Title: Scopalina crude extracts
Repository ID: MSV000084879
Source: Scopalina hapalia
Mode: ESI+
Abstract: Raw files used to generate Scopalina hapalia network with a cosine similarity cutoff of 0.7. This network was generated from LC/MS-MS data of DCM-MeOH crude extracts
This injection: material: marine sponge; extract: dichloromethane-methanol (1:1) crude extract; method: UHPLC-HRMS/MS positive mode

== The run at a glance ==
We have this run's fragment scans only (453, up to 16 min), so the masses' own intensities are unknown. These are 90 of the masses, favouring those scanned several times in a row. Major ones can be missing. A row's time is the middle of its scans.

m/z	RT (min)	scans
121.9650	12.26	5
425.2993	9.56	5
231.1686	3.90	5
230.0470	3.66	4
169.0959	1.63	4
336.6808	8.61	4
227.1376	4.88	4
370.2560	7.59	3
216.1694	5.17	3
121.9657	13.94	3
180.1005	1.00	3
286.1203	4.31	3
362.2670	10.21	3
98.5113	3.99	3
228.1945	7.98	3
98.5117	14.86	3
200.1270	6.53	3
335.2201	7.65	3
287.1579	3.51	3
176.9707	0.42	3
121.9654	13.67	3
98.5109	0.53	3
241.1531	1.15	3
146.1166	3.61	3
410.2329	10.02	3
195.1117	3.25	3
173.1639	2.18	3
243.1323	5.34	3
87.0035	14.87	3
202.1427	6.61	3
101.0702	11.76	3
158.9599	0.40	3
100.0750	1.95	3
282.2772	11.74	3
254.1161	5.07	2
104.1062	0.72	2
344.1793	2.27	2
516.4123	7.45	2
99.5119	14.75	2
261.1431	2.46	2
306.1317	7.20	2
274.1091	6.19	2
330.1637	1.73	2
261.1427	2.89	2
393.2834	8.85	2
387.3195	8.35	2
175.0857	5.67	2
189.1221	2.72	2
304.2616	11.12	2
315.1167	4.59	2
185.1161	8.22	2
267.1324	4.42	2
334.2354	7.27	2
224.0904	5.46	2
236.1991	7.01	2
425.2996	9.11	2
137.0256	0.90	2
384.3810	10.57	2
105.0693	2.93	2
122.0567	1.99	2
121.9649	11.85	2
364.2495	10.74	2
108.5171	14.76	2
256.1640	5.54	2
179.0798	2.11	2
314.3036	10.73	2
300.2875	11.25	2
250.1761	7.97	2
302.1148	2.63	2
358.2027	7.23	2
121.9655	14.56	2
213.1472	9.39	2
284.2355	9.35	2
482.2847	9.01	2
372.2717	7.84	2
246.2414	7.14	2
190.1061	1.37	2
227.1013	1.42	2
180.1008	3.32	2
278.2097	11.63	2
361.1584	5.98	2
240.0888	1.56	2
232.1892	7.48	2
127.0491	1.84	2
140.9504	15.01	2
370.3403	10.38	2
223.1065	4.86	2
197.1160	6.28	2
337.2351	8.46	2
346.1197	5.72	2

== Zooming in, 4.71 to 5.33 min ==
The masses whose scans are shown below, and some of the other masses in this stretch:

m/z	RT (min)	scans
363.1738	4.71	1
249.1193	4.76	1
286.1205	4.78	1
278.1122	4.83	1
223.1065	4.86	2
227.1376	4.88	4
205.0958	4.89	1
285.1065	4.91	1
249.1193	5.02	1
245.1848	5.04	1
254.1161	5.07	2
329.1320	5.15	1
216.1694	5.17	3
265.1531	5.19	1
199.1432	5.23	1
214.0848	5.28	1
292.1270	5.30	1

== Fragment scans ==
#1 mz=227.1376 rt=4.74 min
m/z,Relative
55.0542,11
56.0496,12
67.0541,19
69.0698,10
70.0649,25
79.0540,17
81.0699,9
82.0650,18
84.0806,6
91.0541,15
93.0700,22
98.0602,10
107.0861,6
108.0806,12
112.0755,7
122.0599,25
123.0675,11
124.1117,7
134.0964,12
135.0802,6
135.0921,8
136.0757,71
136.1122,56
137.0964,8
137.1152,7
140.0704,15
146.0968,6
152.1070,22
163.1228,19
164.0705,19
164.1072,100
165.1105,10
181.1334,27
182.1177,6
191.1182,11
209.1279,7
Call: Tentative composition C11H19N2O3+.
Peaks:
  55.0542 C4H7+
  56.0496 C3H6N+
  67.0541 C5H7+
  69.0698 C5H9+
  70.0649 C4H8N+
  79.0540 C6H7+
  81.0699 C6H9+
  82.0650 C5H8N+
  84.0806 C5H10N+
  91.0541 C7H7+
  93.0700 C7H9+
  98.0602 C5H8NO+
  107.0861 C8H11+
  108.0806 C7H10N+
  112.0755 C6H10NO+
  122.0599 C7H8NO+
  123.0675 C7H9NO+•
  124.1117 C8H14N+
  134.0964 C9H12N+ (loss of C2H7NO3)
  135.0802 C9H11O+ (loss of C2H8N2O2)
  135.0921 C8H11N2+ (loss of C3H8O3)
  136.0757 C8H10NO+ (loss of C3H9NO2)
  136.1122 C9H14N+ (loss of C2H5NO3)
  137.0964 C9H13O+ (loss of C2H6N2O2)
  140.0704 C7H10NO2+ (loss of C4H9NO)
  146.0968 C10H12N+
  152.1070 C9H14NO+ (loss of C2H5NO2)
  163.1228 C10H15N2+ (loss of CH2O2 + H2O)
  164.0705 C9H10NO2+
  164.1072 C10H14NO+ (loss of CH5NO2)
  181.1334 C10H17N2O+ (loss of CH2O2)
  182.1177 C10H16NO2+ (loss of CH3NO)
  191.1182 C11H15N2O+ (loss of 2 H2O)
  209.1279 C11H17N2O2+ (loss of H2O)

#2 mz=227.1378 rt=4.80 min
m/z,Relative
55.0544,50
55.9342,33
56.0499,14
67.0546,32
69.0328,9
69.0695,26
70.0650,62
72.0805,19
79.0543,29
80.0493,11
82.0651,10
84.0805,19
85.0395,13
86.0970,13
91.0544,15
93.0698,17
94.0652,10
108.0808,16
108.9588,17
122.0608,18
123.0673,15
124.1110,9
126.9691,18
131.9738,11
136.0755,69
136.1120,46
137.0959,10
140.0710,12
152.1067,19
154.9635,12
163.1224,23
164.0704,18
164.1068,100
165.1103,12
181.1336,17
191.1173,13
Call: Tentative composition C11H19N2O3+.
Peaks:
  55.0544 C4H7+
  56.0499 C3H6N+
  67.0546 C5H7+
  69.0328 C4H5O+
  69.0695 C5H9+
  70.0650 C4H8N+
  72.0805 C4H10N+
  79.0543 C6H7+
  80.0493 C5H6N+
  82.0651 C5H8N+
  84.0805 C5H10N+
  85.0395 C3H5N2O+
  86.0970 C5H12N+
  91.0544 C7H7+
  93.0698 C7H9+
  94.0652 C6H8N+
  108.0808 C7H10N+
  122.0608 C7H8NO+
  123.0673 C7H9NO+•
  136.0755 C8H10NO+ (loss of C3H9NO2)
  136.1120 C9H14N+ (loss of C2H5NO3)
  137.0959 C9H13O+ (loss of C2H6N2O2)
  140.0710 C7H10NO2+ (loss of C4H9NO)
  152.1067 C9H14NO+ (loss of C2H5NO2)
  163.1224 C10H15N2+ (loss of CH2O2 + H2O)
  164.0704 C9H10NO2+
  164.1068 C10H14NO+ (loss of CH5NO2)
  181.1336 C10H17N2O+ (loss of CH2O2)
  191.1173 C11H15N2O+ (loss of 2 H2O)

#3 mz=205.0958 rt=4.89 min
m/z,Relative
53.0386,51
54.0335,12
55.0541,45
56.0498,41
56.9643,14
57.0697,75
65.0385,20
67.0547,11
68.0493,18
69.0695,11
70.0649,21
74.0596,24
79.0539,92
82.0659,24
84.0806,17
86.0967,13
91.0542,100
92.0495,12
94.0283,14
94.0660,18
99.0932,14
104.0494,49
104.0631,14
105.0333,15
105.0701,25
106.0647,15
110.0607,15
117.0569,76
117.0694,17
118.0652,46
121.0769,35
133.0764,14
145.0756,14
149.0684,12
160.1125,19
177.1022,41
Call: C11H13N2O2+; most likely C11H12N2O2 as [M+H]+. No structure assigned.
Peaks:
  53.0386 C4H5+
  54.0335 C3H4N+
  55.0541 C4H7+
  56.0498 C3H6N+
  57.0697 C4H9+
  65.0385 C5H5+
  67.0547 C5H7+
  68.0493 C4H6N+
  69.0695 C5H9+
  70.0649 C4H8N+
  74.0596 C3H8NO+
  79.0539 C6H7+
  82.0659 C5H8N+
  84.0806 C5H10N+
  91.0542 C7H7+
  92.0495 C6H6N+
  94.0283 C5H4NO+
  94.0660 C6H8N+
  104.0494 C7H6N+
  105.0333 C7H5O+
  105.0701 C8H9+
  106.0647 C7H8N+ (loss of C4H5NO2)
  110.0607 C6H8NO+ (loss of C5H5NO)
  117.0569 C8H7N+•
  117.0694 C9H9+ (loss of C2H4N2O2)
  118.0652 C8H8N+ (loss of C3H5NO2)
  121.0769 C7H9N2+ (loss of C4H4O2)
  133.0764 C8H9N2+ (loss of C3H4O2)
  145.0756 C9H9N2+ (loss of C2H4O2)
  177.1022 C10H13N2O+ (loss of CO)
Possible structures for C11H12N2O2 [M+H]+ (probability):
  0.25 Fenozolone, CCNC1=NC(=O)C(c2ccccc2)O1
  0.09 Ethotoin, CCN1C(=O)NC(c2ccccc2)C1=O
  0.66 none of these

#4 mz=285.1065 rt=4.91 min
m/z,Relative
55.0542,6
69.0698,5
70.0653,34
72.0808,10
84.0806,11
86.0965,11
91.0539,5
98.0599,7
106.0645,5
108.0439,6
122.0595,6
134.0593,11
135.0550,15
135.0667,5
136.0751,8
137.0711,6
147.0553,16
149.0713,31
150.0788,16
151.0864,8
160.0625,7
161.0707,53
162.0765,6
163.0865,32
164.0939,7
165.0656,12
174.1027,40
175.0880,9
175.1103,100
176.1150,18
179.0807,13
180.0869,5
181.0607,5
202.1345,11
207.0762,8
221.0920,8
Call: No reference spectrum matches. Formula: undetermined. Low-mass fragments fit 106.0645 C7H8N+, 91.0539 C7H7+, 86.0965 C5H12N+, 84.0806 C5H10N+, 72.0808 C4H10N+, 70.0653 C4H8N+, 55.0542 C4H7+.

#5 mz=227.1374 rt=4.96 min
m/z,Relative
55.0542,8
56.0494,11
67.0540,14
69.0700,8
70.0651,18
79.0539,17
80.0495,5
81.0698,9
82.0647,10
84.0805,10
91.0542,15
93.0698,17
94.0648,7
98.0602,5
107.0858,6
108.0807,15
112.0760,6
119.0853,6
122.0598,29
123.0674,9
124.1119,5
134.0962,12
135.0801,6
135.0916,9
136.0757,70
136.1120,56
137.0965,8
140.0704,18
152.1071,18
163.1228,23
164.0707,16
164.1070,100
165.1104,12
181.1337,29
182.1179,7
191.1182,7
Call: Tentative composition C11H19N2O3+.
Peaks:
  55.0542 C4H7+
  56.0494 C3H6N+
  67.0540 C5H7+
  69.0700 C5H9+
  70.0651 C4H8N+
  79.0539 C6H7+
  80.0495 C5H6N+
  81.0698 C6H9+
  82.0647 C5H8N+
  84.0805 C5H10N+
  91.0542 C7H7+
  93.0698 C7H9+
  94.0648 C6H8N+
  98.0602 C5H8NO+
  107.0858 C8H11+
  108.0807 C7H10N+
  112.0760 C6H10NO+
  119.0853 C9H11+
  122.0598 C7H8NO+
  124.1119 C8H14N+
  134.0962 C9H12N+ (loss of C2H7NO3)
  135.0801 C9H11O+ (loss of C2H8N2O2)
  135.0916 C8H11N2+ (loss of C3H8O3)
  136.0757 C8H10NO+ (loss of C3H9NO2)
  136.1120 C9H14N+ (loss of C2H5NO3)
  137.0965 C9H13O+ (loss of C2H6N2O2)
  140.0704 C7H10NO2+ (loss of C4H9NO)
  152.1071 C9H14NO+ (loss of C2H5NO2)
  163.1228 C10H15N2+ (loss of CH2O2 + H2O)
  164.0707 C9H10NO2+
  164.1070 C10H14NO+ (loss of CH5NO2)
  181.1337 C10H17N2O+ (loss of CH2O2)
  182.1179 C10H16NO2+ (loss of CH3NO)
  191.1182 C11H15N2O+ (loss of 2 H2O)

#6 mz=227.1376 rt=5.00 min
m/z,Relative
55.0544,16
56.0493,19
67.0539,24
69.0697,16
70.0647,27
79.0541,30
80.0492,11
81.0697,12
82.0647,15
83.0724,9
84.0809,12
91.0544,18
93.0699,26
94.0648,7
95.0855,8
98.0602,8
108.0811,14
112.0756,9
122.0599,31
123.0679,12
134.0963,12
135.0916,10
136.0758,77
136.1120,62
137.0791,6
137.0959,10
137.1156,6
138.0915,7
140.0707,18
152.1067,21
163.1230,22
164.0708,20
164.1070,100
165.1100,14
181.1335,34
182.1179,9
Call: Tentative composition C11H19N2O3+.
Peaks:
  55.0544 C4H7+
  56.0493 C3H6N+
  67.0539 C5H7+
  69.0697 C5H9+
  70.0647 C4H8N+
  79.0541 C6H7+
  80.0492 C5H6N+
  81.0697 C6H9+
  82.0647 C5H8N+
  84.0809 C5H10N+
  91.0544 C7H7+
  93.0699 C7H9+
  94.0648 C6H8N+
  95.0855 C7H11+
  98.0602 C5H8NO+
  108.0811 C7H10N+
  112.0756 C6H10NO+
  122.0599 C7H8NO+
  123.0679 C7H9NO+•
  134.0963 C9H12N+ (loss of C2H7NO3)
  135.0916 C8H11N2+ (loss of C3H8O3)
  136.0758 C8H10NO+ (loss of C3H9NO2)
  136.1120 C9H14N+ (loss of C2H5NO3)
  137.0959 C9H13O+ (loss of C2H6N2O2)
  138.0915 C8H12NO+ (loss of C3H7NO2)
  140.0707 C7H10NO2+ (loss of C4H9NO)
  152.1067 C9H14NO+ (loss of C2H5NO2)
  163.1230 C10H15N2+ (loss of CH2O2 + H2O)
  164.0708 C9H10NO2+
  164.1070 C10H14NO+ (loss of CH5NO2)
  181.1335 C10H17N2O+ (loss of CH2O2)
  182.1179 C10H16NO2+ (loss of CH3NO)

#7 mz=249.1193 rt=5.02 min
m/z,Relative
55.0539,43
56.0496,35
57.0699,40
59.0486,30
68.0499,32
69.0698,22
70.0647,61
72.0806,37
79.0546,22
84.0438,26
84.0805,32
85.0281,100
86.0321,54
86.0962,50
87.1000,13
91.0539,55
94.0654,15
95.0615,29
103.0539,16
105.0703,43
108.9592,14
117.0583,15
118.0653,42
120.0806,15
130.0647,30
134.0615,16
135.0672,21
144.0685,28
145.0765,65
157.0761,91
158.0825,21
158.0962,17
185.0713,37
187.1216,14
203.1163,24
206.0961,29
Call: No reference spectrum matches. Formula candidates: C11H18N2NaO3+ 0.10. Precursor loses CH2O2 to 203.1163. Low-mass fragments fit 120.0806 C8H10N+, 94.0654 C6H8N+, 91.0539 C7H7+, 86.0962 C5H12N+, 85.0281 C4H5O2+, 84.0805 C5H10N+, 84.0438 C4H6NO+, 72.0806 C4H10N+, 70.0647 C4H8N+, 69.0698 C5H9+, 59.0486 C3H7O+, 57.0699 C4H9+, 56.0496 C3H6N+, 55.0539 C4H7+.

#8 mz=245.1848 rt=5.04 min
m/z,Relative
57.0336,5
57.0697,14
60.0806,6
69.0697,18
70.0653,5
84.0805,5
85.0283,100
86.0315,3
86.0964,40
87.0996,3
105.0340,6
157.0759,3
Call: Composition C12H25N2O3+; not identified further.
Peaks:
  57.0336 C3H5O+
  57.0697 C4H9+
  60.0806 C3H10N+
  69.0697 C5H9+
  70.0653 C4H8N+
  84.0805 C5H10N+
  85.0283 C4H5O2+
  86.0964 C5H12N+
  105.0340 C7H5O+

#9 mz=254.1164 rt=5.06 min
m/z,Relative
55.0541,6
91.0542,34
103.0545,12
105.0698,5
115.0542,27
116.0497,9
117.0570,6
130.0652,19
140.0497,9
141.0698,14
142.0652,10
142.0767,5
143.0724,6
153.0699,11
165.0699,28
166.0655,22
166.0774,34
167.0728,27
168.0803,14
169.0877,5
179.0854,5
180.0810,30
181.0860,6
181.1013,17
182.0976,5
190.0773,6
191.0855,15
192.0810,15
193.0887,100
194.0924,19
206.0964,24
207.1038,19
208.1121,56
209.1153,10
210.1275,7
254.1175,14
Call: C16H16NO2+; most likely C16H15NO2 as [M+H]+. No structure assigned.
Peaks:
  55.0541 C4H7+
  91.0542 C7H7+
  103.0545 C8H7+
  105.0698 C8H9+
  115.0542 C9H7+
  116.0497 C8H6N+
  130.0652 C9H8N+
  140.0497 C10H6N+
  141.0698 C11H9+
  142.0652 C10H8N+
  153.0699 C12H9+
  165.0699 C13H9+ (loss of C3H7NO2)
  166.0655 C12H8N+ (loss of C4H8O2)
  166.0774 C13H10+•
  167.0728 C12H9N+•
  168.0803 C12H10N+ (loss of C4H6O2)
  179.0854 C14H11+ (loss of C2H5NO2)
  180.0810 C13H10N+ (loss of C3H6O2)
  181.1013 C14H13+ (loss of C2H3NO2)
  182.0976 C13H12N+ (loss of C3H4O2)
  191.0855 C15H11+ (loss of CH5NO2)
  192.0810 C14H10N+ (loss of C2H6O2)
  193.0887 C14H11N+•
  206.0964 C15H12N+ (loss of CH4O2)
  207.1038 C15H13N+•
  208.1121 C15H14N+ (loss of CH2O2)
  210.1275 C15H16N+ (loss of CO2)
  254.1175 C16H16NO2+ precursor

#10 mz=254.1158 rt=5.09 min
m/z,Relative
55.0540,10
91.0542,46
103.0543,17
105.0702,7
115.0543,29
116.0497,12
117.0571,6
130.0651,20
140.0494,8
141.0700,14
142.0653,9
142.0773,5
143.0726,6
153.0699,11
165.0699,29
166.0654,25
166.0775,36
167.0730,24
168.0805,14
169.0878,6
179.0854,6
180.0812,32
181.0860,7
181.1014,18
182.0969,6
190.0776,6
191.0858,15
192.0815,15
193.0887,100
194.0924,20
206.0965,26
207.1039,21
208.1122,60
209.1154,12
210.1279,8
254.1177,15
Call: C16H16NO2+; most likely C16H15NO2 as [M+H]+. No structure assigned.
Peaks:
  55.0540 C4H7+
  91.0542 C7H7+
  103.0543 C8H7+
  105.0702 C8H9+
  115.0543 C9H7+
  116.0497 C8H6N+
  130.0651 C9H8N+
  140.0494 C10H6N+
  141.0700 C11H9+
  142.0653 C10H8N+
  153.0699 C12H9+
  165.0699 C13H9+ (loss of C3H7NO2)
  166.0654 C12H8N+ (loss of C4H8O2)
  166.0775 C13H10+•
  167.0730 C12H9N+•
  168.0805 C12H10N+ (loss of C4H6O2)
  179.0854 C14H11+ (loss of C2H5NO2)
  180.0812 C13H10N+ (loss of C3H6O2)
  181.1014 C14H13+ (loss of C2H3NO2)
  182.0969 C13H12N+ (loss of C3H4O2)
  191.0858 C15H11+ (loss of CH5NO2)
  192.0815 C14H10N+ (loss of C2H6O2)
  193.0887 C14H11N+•
  206.0965 C15H12N+ (loss of CH4O2)
  207.1039 C15H13N+•
  208.1122 C15H14N+ (loss of CH2O2)
  210.1279 C15H16N+ (loss of CO2)
  254.1177 C16H16NO2+ precursor

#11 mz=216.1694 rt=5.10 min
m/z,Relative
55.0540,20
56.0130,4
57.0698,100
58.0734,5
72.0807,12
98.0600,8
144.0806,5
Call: C10H22N3O2+; most likely C10H21N3O2 as [M+H]+. No structure assigned.
Peaks:
  55.0540 C4H7+
  56.0130 C2H2NO+
  57.0698 C4H9+
  72.0807 C4H10N+
  98.0600 C5H8NO+
Possible structures for C10H21N3O2 [M+H]+ (probability):
  0.49 N-[4-(carbamoylamino)butyl]-3-methylbutanamide, CC(C)CC(=O)NCCCCNC(N)=O
  0.51 none of these

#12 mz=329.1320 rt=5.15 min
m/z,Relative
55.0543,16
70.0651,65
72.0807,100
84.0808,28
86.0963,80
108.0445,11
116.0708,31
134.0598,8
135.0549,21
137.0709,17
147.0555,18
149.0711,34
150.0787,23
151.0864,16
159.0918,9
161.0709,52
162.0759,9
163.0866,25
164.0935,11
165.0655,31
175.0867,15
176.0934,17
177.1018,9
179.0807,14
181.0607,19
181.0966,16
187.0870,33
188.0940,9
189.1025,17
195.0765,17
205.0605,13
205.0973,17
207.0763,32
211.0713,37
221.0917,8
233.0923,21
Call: Tentative composition C14H21N2O7+.
Peaks:
  55.0543 C4H7+
  70.0651 C4H8N+
  72.0807 C4H10N+
  84.0808 C5H10N+
  86.0963 C5H12N+
  108.0445 C6H6NO+
  116.0708 C5H10NO2+
  134.0598 C8H8NO+
  135.0549 C7H7N2O+
  137.0709 C7H9N2O+
  147.0555 C8H7N2O+
  149.0711 C8H9N2O+
  150.0787 C8H10N2O+•
  151.0864 C8H11N2O+
  159.0918 C10H11N2+
  161.0709 C9H9N2O+
  163.0866 C9H11N2O+
  164.0935 C9H12N2O+•
  165.0655 C8H9N2O2+
  175.0867 C10H11N2O+
  176.0934 C10H12N2O+•
  177.1018 C10H13N2O+
  179.0807 C9H11N2O2+
  181.0607 C8H9N2O3+
  181.0966 C9H13N2O2+
  187.0870 C11H11N2O+
  189.1025 C11H13N2O+
  195.0765 C9H11N2O3+
  205.0973 C11H13N2O2+
  207.0763 C10H11N2O3+
  211.0713 C9H11N2O4+
  221.0917 C11H13N2O3+
  233.0923 C12H13N2O3+

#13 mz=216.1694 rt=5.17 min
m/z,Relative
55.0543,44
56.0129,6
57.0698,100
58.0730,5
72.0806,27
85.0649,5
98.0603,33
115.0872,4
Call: C10H22N3O2+; most likely C10H21N3O2 as [M+H]+. No structure assigned.
Peaks:
  55.0543 C4H7+
  56.0129 C2H2NO+
  57.0698 C4H9+
  72.0806 C4H10N+
  85.0649 C5H9O+
  98.0603 C5H8NO+
  115.0872 C5H11N2O+
Possible structures for C10H21N3O2 [M+H]+ (probability):
  0.49 N-[4-(carbamoylamino)butyl]-3-methylbutanamide, CC(C)CC(=O)NCCCCNC(N)=O
  0.51 none of these

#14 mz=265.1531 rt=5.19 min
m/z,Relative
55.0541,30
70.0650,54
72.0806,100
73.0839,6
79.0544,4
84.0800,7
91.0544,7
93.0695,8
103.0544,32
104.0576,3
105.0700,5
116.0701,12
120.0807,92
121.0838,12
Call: [M+H]+ of C14H20N2O3. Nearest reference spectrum Valylphenylalanine, CC(C)C(N)C(O)=NC(Cc1ccccc1)C(=O)O; the fit is partial, so an isomer is as likely. Class: Organic acids and derivatives > Carboxylic acids and derivatives.
Peaks:
  72.0806 C4H10N+
  91.0544 C7H7+
  93.0695 C7H9+
  103.0544 C8H7+
  120.0807 C8H10N+

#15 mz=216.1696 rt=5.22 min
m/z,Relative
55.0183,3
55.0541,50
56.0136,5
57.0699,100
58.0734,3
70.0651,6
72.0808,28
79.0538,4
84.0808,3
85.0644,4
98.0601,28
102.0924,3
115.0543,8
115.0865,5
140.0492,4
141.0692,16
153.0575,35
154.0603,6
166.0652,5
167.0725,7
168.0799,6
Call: C10H22N3O2+; most likely C10H21N3O2 as [M+H]+. No structure assigned.
Peaks:
  55.0541 C4H7+
  56.0136 C2H2NO+
  57.0699 C4H9+
  70.0651 C4H8N+
  72.0808 C4H10N+
  85.0644 C5H9O+
  98.0601 C5H8NO+
  115.0543 C9H7+
  115.0865 C5H11N2O+
Possible structures for C10H21N3O2 [M+H]+ (probability):
  0.49 N-[4-(carbamoylamino)butyl]-3-methylbutanamide, CC(C)CC(=O)NCCCCNC(N)=O
  0.51 none of these

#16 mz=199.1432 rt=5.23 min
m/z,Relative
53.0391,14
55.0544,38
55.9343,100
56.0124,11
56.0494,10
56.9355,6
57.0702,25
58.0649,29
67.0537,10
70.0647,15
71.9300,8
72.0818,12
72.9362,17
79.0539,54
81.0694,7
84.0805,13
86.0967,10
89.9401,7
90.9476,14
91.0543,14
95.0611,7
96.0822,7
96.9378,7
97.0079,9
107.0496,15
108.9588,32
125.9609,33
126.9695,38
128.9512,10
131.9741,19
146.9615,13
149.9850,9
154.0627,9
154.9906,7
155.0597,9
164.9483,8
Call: Tentative composition C10H19N2O2+. This ion alone may not settle the call. Some main peaks are unassigned, so the spectrum may be mixed.

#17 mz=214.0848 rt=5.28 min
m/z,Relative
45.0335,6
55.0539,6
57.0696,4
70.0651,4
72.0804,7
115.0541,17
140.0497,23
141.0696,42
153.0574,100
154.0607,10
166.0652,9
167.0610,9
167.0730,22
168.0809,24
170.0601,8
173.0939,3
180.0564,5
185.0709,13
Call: Composition C13H12NO2+; not identified further. Class: Pyridines and derivatives.
Peaks:
  45.0335 C2H5O+
  55.0539 C4H7+
  115.0541 C9H7+ (loss of C4H5NO2)
  140.0497 C10H6N+ (loss of C3H6O2)
  141.0696 C11H9+ (loss of C2H3NO2)
  153.0574 C11H7N+•
  166.0652 C12H8N+ (loss of CH4O2)
  167.0730 C12H9N+•
  168.0809 C12H10N+ (loss of CH2O2)
  170.0601 C11H8NO+ (loss of C2H4O)

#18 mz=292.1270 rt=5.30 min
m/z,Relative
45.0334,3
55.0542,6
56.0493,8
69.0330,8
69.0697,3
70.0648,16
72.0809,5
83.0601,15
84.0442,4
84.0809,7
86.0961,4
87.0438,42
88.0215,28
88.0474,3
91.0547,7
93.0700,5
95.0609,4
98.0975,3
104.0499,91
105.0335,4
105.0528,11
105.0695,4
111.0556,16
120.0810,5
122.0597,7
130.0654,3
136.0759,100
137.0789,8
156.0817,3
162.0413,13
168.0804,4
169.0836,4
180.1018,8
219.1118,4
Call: Tentative composition C14H18N3O4+.
Peaks:
  55.0542 C4H7+
  56.0493 C3H6N+
  69.0330 C4H5O+
  70.0648 C4H8N+
  72.0809 C4H10N+
  83.0601 C4H7N2+
  84.0442 C4H6NO+
  84.0809 C5H10N+
  87.0438 C4H7O2+
  91.0547 C7H7+
  93.0700 C7H9+
  95.0609 C5H7N2+
  104.0499 C7H6N+
  111.0556 C5H7N2O+
  120.0810 C8H10N+
  122.0597 C7H8NO+
  136.0759 C8H10NO+
  180.1018 C10H14NO2+
  219.1118 C12H15N2O2+ (loss of C2H3NO2)

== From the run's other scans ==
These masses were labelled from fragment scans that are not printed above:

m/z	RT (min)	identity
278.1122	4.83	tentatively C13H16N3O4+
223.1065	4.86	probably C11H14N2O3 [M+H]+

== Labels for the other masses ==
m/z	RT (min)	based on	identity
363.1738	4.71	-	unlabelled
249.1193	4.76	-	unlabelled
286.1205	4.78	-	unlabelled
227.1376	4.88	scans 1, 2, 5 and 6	tentatively C11H19N2O3+
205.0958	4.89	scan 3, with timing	probably [M+H-H2O]+ of the molecule that gives 223.1065 (C11H14N2O3)
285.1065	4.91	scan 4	unlabelled
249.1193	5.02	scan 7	unlabelled
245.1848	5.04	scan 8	C12H25N2O3+
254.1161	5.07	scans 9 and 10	probably C16H15NO2 [M+H]+
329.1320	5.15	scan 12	tentatively C14H21N2O7+
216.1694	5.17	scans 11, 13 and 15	probably C10H21N3O2 [M+H]+
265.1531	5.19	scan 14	tentatively Valylphenylalanine or an isomer, C14H20N2O3 [M+H]+
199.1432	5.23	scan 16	tentatively C10H19N2O2+ (the spectrum may be mixed)
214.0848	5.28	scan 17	C13H12NO2+
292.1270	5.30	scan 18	tentatively C14H18N3O4+

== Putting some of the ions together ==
- At 4.86 min, 2 masses probably come from one molecule, C11H14N2O3: 223.1065 [M+H]+ and 205.0958 [M+H-H2O]+.